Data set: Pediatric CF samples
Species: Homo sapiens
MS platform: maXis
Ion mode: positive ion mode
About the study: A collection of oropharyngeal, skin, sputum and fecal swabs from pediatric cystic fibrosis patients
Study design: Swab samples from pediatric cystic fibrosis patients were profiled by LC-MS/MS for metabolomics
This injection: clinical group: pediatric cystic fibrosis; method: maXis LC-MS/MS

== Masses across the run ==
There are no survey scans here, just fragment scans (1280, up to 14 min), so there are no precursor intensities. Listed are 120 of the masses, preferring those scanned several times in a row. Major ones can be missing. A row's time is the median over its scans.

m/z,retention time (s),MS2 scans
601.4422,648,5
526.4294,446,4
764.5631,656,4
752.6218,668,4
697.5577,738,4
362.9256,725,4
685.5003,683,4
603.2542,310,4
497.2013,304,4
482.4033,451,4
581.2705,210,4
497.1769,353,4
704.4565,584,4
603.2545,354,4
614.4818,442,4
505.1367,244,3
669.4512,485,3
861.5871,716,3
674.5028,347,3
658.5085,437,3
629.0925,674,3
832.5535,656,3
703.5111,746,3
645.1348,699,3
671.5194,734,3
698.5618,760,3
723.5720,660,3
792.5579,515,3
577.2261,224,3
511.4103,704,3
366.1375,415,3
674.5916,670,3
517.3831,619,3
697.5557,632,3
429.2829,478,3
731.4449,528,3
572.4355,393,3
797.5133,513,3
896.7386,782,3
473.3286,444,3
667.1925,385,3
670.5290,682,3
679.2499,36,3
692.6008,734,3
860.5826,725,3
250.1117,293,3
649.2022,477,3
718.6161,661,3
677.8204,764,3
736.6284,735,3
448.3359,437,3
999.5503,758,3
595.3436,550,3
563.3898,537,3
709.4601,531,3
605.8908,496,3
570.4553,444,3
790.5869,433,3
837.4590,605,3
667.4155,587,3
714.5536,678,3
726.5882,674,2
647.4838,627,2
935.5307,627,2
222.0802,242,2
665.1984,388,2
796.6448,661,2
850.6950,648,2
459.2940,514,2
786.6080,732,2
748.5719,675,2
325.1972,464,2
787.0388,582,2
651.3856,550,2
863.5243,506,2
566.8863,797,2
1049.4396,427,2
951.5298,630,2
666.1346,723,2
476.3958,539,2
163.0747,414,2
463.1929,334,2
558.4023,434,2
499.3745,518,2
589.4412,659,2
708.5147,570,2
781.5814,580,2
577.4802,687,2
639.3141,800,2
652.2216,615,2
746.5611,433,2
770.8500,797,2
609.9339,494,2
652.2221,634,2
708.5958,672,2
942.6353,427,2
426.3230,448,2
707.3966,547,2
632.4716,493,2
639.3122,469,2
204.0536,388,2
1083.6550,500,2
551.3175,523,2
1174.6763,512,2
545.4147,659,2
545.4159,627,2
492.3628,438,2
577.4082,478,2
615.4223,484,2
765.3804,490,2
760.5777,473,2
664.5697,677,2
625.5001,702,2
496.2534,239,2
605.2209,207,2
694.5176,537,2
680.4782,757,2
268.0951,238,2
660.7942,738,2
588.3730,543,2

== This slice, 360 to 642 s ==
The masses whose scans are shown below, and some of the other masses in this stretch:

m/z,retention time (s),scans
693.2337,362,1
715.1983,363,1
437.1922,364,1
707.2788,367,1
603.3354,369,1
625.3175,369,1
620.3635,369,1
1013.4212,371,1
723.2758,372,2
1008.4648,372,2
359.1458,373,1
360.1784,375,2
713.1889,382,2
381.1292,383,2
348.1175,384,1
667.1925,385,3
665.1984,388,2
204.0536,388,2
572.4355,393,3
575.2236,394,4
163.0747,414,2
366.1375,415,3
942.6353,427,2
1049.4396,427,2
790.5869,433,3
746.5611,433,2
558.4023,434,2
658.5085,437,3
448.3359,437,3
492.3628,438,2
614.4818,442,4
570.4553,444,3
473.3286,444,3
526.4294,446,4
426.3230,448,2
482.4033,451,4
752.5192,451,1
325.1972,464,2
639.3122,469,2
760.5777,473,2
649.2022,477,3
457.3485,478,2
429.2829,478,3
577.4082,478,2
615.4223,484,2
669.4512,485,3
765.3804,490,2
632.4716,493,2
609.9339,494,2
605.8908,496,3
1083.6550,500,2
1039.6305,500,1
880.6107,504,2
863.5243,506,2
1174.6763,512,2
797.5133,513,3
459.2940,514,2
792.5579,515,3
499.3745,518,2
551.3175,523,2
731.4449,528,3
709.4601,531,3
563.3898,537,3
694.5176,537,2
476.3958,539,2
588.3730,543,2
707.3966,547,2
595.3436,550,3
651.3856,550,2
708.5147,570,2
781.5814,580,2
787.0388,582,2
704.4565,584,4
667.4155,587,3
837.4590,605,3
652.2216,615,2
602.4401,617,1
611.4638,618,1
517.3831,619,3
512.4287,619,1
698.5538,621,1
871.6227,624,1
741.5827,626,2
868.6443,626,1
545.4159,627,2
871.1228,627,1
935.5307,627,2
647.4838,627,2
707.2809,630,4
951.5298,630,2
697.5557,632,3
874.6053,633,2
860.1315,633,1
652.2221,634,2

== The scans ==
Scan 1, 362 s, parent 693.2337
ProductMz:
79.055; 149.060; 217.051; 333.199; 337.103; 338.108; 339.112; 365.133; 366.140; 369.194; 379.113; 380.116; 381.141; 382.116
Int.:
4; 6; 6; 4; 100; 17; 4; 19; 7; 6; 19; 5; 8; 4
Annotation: Ion formula probably C31H42NaO16+. This scan alone may not settle the call. (p = 0.85).
Peaks: m/z 149.060 C9H9O2+; m/z 337.103 C18H18NaO5+; m/z 365.133 C29H17+; m/z 379.113 C20H20NaO6+

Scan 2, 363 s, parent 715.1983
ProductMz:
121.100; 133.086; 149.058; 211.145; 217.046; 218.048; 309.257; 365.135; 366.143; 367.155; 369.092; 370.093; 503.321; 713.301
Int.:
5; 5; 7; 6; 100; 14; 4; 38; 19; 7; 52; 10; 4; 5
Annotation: Ion formula probably C36H36NaO14+. This scan alone may not settle the call. (p = 0.77).
Peaks: m/z 121.100 C9H13+; m/z 133.086 C6H13O3+; m/z 149.058 C9H9O2+; m/z 217.046 C10H10NaO4+; m/z 365.135 C20H22NaO5+; m/z 366.143 C20H23NaO5+•

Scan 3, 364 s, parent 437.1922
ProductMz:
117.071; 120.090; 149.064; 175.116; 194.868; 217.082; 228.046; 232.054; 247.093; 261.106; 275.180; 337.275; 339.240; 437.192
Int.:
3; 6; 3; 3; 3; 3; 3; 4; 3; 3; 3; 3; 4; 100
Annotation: Ion formula probably C24H30NaO6+. This scan alone may not settle the call.

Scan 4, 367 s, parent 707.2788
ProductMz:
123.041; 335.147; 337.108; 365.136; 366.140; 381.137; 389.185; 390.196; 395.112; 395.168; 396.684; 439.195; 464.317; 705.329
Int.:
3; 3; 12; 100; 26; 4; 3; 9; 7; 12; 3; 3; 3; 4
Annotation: Ion formula probably C40H44NaO10+. This scan alone may not settle the call. (p = 0.72).
Peaks: m/z 337.108 C11H22NaO10+; m/z 395.112 C22H19O7+

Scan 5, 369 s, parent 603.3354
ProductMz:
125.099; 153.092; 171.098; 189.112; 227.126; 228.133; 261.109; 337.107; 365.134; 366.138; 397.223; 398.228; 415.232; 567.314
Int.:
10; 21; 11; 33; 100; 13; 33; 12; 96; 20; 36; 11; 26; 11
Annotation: Ion formula probably C30H51O12+. This scan alone may not settle the call.

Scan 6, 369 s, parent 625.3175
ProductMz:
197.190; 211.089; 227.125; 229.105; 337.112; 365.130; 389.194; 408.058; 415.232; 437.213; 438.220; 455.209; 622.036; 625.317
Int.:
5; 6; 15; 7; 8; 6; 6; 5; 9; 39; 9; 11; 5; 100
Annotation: Ion formula probably C30H50NaO12+. (p = 0.54).
Peaks: m/z 197.190 C13H25O+; m/z 227.125 C10H20NaO4+; m/z 229.105 C11H17O5+; m/z 337.112 C13H21O10+; m/z 389.194 C20H30NaO6+; m/z 415.232 C21H35O8+; m/z 625.317 C30H50NaO12+ precursor

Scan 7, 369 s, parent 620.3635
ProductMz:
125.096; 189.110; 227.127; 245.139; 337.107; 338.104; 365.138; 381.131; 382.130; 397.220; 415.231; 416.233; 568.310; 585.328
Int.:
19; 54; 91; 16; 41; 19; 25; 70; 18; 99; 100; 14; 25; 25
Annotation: Ion formula probably C30H54NO12+. (p = 0.83).
Peaks: m/z 125.096 C8H13O+; m/z 227.127 C12H19O4+; m/z 245.139 C15H19NO2+•; m/z 337.107 C20H17O5+; m/z 397.220 C21H33O7+; m/z 415.231 C21H35O8+; m/z 568.310 C29H46NO10+; m/z 585.328 C30H49O11+ loss of H2O + NH3

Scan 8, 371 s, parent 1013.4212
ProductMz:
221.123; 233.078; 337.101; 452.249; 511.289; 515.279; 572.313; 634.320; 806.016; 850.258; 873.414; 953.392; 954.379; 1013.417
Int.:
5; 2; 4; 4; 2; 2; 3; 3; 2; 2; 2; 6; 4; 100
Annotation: Ion formula probably C46H70NaO23+. This scan alone may not settle the call. (p = 0.69).
Peaks: m/z 233.078 C11H14NaO4+; m/z 452.249 C35H32+•; m/z 634.320 C30H50O14+•; m/z 953.392 C44H66NaO21+ loss of C2H4O2; m/z 1013.417 C46H70NaO23+ precursor

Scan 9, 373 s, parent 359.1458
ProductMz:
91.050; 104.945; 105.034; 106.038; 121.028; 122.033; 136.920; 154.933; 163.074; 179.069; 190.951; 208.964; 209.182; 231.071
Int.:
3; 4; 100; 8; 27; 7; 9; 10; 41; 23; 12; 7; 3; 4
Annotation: Composition C20H23O6+; not identified further. This scan alone may not settle the call.

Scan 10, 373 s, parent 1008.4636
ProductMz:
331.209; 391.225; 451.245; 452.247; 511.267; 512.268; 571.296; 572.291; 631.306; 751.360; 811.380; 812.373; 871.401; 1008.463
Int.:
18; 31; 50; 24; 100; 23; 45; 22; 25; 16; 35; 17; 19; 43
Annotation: Ion formula probably C46H74NO23+. This ion alone may not settle the call. (p = 0.68).
Peaks: m/z 331.209 C17H31O6+; m/z 391.225 C26H31O3+; m/z 451.245 C28H35O5+; m/z 511.267 C30H39O7+; m/z 571.296 C25H47O14+; m/z 572.291 C24H46NO14+; m/z 811.380 C33H63O22+; m/z 812.373 C32H62NO22+; m/z 1008.463 C46H74NO23+ precursor

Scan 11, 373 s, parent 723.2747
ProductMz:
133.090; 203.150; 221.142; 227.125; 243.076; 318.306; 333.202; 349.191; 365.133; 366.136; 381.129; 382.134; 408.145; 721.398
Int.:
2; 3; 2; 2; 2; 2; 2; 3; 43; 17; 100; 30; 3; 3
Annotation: Ion formula probably C40H44NaO11+. This scan alone may not settle the call. (p = 0.79).
Peaks: m/z 365.133 C29H17+; m/z 381.129 C20H22NaO6+

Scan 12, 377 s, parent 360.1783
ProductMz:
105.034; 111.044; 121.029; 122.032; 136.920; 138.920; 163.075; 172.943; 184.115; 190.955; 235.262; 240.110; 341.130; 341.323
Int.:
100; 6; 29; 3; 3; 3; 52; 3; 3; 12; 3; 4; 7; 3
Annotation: Tentatively Di(propylene glycol) dibenzoate, CC(COCC(C)OC(=O)c1ccccc1)OC(=O)c1ccccc1 or a related isomer (C20H22O5, [M+NH4]+). (p = 0.56).
Chance of each structure for C20H22O5 [M+NH4]+: 17% Di(propylene glycol) dibenzoate, CC(COCC(C)OC(=O)c1ccccc1)OC(=O)c1ccccc1; 16% 2-(2-benzoyloxypropoxy)propyl benzoate, CC(COC(=O)c1ccccc1)OCC(C)OC(=O)c1ccccc1; 4% 3-(3-benzoyloxypropoxy)propyl benzoate, O=C(OCCCOCCCOC(=O)c1ccccc1)c1ccccc1; 63% something else
Peaks: m/z 105.034 C7H5O+; m/z 111.044 C6H7O2+; m/z 121.029 C7H5O2+; m/z 163.075 C10H11O2+

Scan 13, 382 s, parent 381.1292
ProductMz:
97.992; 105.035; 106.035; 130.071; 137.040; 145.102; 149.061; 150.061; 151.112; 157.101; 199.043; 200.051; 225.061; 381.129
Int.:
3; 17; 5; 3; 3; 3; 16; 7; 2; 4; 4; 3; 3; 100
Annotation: Ion formula probably C20H22NaO6+. This scan alone may not settle the call.

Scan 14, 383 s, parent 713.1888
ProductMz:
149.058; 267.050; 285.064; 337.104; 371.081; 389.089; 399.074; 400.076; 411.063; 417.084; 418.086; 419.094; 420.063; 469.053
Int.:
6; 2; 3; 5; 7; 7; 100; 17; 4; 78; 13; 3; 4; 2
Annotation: Candidate ion formulas, none certain: C25H38N4O18P+, score 0.09. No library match.

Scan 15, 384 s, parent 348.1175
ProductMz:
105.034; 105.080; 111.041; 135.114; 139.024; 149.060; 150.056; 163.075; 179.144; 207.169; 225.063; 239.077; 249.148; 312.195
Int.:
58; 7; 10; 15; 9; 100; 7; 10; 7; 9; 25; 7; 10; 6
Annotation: Candidate ion formulas, none certain: C12H24NNaO7P+, score 0.10. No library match.

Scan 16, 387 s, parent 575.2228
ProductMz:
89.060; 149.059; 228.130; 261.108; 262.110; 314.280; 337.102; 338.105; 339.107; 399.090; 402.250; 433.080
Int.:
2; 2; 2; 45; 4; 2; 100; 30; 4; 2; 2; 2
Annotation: Ion formula probably C31H36NaO9+.

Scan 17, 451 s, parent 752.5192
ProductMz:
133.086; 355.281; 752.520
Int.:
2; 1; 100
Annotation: Ion formula probably C42H75NO8P+. This scan alone may not settle the call. (p = 0.81)

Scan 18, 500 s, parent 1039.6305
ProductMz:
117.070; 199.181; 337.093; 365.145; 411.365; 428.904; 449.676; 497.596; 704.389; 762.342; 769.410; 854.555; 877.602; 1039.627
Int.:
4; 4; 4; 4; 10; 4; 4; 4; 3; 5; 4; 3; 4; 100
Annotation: Low-mass fragments fit 117.070 C9H9+. No formula scored well. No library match.

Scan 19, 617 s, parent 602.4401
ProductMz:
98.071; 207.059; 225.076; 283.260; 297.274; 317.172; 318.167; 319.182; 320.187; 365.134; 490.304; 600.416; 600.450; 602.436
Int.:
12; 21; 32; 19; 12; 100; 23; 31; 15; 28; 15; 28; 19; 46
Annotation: No formula scored well. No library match.

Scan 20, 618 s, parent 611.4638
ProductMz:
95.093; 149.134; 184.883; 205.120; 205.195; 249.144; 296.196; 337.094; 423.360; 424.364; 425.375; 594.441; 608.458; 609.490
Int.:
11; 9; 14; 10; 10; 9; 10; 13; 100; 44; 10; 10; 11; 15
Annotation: Ion formula probably C39H63O5+. This scan alone may not settle the call. (p = 0.82).
Peaks: m/z 205.195 C15H25+; m/z 296.196 C17H28O4+•; m/z 423.360 C30H47O+; m/z 425.375 C30H49O+

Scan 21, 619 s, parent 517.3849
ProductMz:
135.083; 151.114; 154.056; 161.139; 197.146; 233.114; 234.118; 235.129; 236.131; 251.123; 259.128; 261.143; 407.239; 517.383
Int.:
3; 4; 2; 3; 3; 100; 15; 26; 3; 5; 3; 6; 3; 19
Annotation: Ion formula probably C30H54NaO5+. This ion alone may not settle the call. (p = 0.79).
Peaks: m/z 233.114 C12H18NaO3+; m/z 235.129 C12H20NaO3+

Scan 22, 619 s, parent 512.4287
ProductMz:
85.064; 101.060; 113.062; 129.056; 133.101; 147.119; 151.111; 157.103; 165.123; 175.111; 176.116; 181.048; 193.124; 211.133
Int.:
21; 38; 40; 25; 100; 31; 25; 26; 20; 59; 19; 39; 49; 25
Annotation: Ion formula probably C30H58NO5+. This scan alone may not settle the call. (p = 0.76).
Peaks: m/z 85.064 C5H9O+; m/z 101.060 C5H9O2+; m/z 133.101 C10H13+; m/z 151.111 C10H15O+; m/z 175.111 C12H15O+; m/z 181.048 C9H9O4+; m/z 211.133 C12H19O3+

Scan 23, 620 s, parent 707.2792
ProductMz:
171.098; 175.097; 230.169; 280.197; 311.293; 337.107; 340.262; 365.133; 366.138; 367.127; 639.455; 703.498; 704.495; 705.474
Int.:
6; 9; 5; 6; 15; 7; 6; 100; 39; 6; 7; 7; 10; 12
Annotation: Ion formula probably C40H44NaO10+. This scan alone may not settle the call. (p = 0.69).
Peaks: m/z 171.098 C7H16NaO3+; m/z 337.107 C20H17O5+; m/z 365.133 C29H17+

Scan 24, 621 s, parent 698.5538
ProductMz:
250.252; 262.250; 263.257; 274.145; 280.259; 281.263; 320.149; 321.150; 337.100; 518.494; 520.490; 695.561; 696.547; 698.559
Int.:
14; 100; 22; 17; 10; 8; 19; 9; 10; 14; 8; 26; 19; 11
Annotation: Composition C40H76NO8+; not identified further.

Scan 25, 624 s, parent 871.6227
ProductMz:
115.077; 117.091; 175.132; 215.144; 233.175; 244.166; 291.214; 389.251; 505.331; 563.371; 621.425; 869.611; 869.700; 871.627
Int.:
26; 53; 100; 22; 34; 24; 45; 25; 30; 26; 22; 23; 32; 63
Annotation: Low-mass fragments fit 117.091 C6H13O2+. No formula scored well. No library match.

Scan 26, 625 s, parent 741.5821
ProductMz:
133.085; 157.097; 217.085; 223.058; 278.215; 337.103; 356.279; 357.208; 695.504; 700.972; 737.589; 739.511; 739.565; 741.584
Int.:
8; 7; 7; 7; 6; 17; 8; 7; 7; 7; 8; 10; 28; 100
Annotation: Ion formula probably C40H83N2NaO6P+. This ion alone may not settle the call.

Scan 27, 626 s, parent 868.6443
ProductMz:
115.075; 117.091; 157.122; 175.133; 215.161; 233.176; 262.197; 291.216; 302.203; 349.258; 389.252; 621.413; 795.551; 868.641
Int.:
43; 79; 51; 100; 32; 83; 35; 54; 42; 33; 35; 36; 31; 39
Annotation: Low-mass fragments fit 157.122 C9H17O2+, 117.091 C6H13O2+, 115.075 C6H11O2+. No formula scored well. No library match.

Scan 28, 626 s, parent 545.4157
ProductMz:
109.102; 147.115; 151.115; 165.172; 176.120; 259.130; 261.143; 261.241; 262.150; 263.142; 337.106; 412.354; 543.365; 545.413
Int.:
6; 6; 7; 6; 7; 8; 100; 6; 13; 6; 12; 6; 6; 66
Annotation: Ion formula probably C32H58NaO5+. This scan alone may not settle the call. Some main peaks are unassigned, so the spectrum may be mixed.

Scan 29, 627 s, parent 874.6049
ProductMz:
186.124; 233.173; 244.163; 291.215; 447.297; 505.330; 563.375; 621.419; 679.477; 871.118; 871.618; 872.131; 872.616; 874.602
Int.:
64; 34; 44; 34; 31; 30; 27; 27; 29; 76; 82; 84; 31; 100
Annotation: No formula scored well. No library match.

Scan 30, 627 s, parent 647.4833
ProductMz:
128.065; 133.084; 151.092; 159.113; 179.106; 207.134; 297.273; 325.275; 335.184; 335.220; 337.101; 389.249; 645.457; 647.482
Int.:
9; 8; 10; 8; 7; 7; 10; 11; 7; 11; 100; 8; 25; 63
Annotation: No formula scored well. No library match.

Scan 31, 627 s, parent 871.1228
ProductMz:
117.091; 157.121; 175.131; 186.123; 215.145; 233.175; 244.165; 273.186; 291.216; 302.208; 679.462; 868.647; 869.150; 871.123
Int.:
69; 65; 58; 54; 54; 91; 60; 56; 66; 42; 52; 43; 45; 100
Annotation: Low-mass fragments fit 117.091 C6H13O2+. No formula scored well. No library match.

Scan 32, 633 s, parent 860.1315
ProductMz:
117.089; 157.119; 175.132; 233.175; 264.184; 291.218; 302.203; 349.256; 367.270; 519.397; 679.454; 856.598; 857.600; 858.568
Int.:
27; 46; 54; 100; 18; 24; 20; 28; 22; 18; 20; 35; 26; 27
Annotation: No formula scored well. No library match.

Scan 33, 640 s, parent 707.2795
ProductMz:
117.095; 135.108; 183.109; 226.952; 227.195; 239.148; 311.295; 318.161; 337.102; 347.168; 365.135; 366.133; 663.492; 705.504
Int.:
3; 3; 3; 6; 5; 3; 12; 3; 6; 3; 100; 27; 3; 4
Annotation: Ion formula probably C40H44NaO10+. (p = 0.54).
Peaks: m/z 365.135 C20H22NaO5+

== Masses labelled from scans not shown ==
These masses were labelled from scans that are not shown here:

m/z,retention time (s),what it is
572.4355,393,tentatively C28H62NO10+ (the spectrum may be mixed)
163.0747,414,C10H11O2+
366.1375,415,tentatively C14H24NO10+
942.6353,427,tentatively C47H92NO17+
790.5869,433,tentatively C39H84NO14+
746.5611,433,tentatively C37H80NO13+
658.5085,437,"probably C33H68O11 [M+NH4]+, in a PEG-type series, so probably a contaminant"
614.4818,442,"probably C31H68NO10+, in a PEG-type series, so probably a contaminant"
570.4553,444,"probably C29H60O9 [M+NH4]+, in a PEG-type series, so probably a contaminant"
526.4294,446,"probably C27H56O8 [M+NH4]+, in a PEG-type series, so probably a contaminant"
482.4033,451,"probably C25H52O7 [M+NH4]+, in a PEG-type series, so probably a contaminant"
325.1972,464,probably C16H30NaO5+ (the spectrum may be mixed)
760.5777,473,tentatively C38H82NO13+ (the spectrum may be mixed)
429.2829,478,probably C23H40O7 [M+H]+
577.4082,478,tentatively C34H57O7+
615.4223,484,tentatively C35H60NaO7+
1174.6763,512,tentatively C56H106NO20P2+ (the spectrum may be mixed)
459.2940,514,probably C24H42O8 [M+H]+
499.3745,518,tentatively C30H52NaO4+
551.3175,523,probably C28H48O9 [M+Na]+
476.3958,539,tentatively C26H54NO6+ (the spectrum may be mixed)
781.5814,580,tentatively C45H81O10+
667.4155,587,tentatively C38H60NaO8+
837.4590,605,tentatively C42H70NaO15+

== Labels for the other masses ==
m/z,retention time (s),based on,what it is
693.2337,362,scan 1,tentatively C31H42NaO16+
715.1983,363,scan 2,tentatively C36H36NaO14+
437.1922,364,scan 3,tentatively C24H30NaO6+
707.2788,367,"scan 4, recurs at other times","tentatively C40H44NaO10+ (perhaps background, or a peak's tail)"
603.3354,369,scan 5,tentatively C30H51O12+
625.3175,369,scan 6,tentatively C30H50NaO12+
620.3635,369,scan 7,tentatively C30H54NO12+
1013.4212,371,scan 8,tentatively C46H70NaO23+
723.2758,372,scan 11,tentatively C40H44NaO11+
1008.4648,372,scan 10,tentatively C46H74NO23+
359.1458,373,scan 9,probably C20H23O6+
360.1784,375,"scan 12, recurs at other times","tentatively Di(propylene glycol) dibenzoate or an isomer, C20H22O5 [M+NH4]+, usually a lab contaminant (perhaps background, or a peak's tail)"
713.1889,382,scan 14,unknown
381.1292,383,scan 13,tentatively C20H22NaO6+
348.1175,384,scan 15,unknown
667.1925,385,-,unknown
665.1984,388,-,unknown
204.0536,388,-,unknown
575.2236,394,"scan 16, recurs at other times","tentatively C31H36NaO9+ (perhaps background, or a peak's tail)"
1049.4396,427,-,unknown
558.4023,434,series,"probably an ethoxylated polymer, one of a series with steps of C2H4O"
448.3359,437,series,"probably an ethoxylated polymer, one of a series with steps of C2H4O"
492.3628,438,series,"probably an ethoxylated polymer, one of a series with steps of C2H4O"
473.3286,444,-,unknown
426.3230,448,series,"probably an ethoxylated polymer, one of a series with steps of C2H4O"
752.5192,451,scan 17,tentatively C42H75NO8P+
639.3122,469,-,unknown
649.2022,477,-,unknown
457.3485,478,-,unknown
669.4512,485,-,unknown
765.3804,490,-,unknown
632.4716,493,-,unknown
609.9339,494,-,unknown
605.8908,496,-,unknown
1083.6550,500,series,"probably an ethoxylated polymer, one of a series with steps of C2H4O"
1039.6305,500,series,"probably an ethoxylated polymer, one of a series with steps of C2H4O"
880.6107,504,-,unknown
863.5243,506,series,"probably an ethoxylated polymer, one of a series with steps of C2H4O"
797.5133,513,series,"probably an ethoxylated polymer, one of a series with steps of C2H4O"
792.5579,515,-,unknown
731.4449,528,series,"probably an ethoxylated polymer, one of a series with steps of C2H4O"
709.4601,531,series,"probably an ethoxylated polymer, one of a series with steps of C2H4O"
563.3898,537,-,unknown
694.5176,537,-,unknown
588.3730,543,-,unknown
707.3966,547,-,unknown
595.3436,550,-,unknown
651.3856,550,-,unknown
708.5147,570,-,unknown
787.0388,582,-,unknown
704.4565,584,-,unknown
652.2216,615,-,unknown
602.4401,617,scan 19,unknown
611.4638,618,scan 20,tentatively C39H63O5+
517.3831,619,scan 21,tentatively C30H54NaO5+
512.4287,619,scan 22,tentatively C30H58NO5+
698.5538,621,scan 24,probably C40H76NO8+
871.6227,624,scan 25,unknown
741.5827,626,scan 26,tentatively C40H83N2NaO6P+
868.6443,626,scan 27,unknown
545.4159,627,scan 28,tentatively C32H58NaO5+ (the spectrum may be mixed)
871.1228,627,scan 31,unknown
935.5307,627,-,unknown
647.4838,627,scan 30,unknown
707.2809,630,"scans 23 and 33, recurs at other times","tentatively C40H44NaO10+ (perhaps background, or a peak's tail)"
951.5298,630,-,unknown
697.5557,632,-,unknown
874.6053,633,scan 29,unknown
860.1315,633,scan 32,unknown
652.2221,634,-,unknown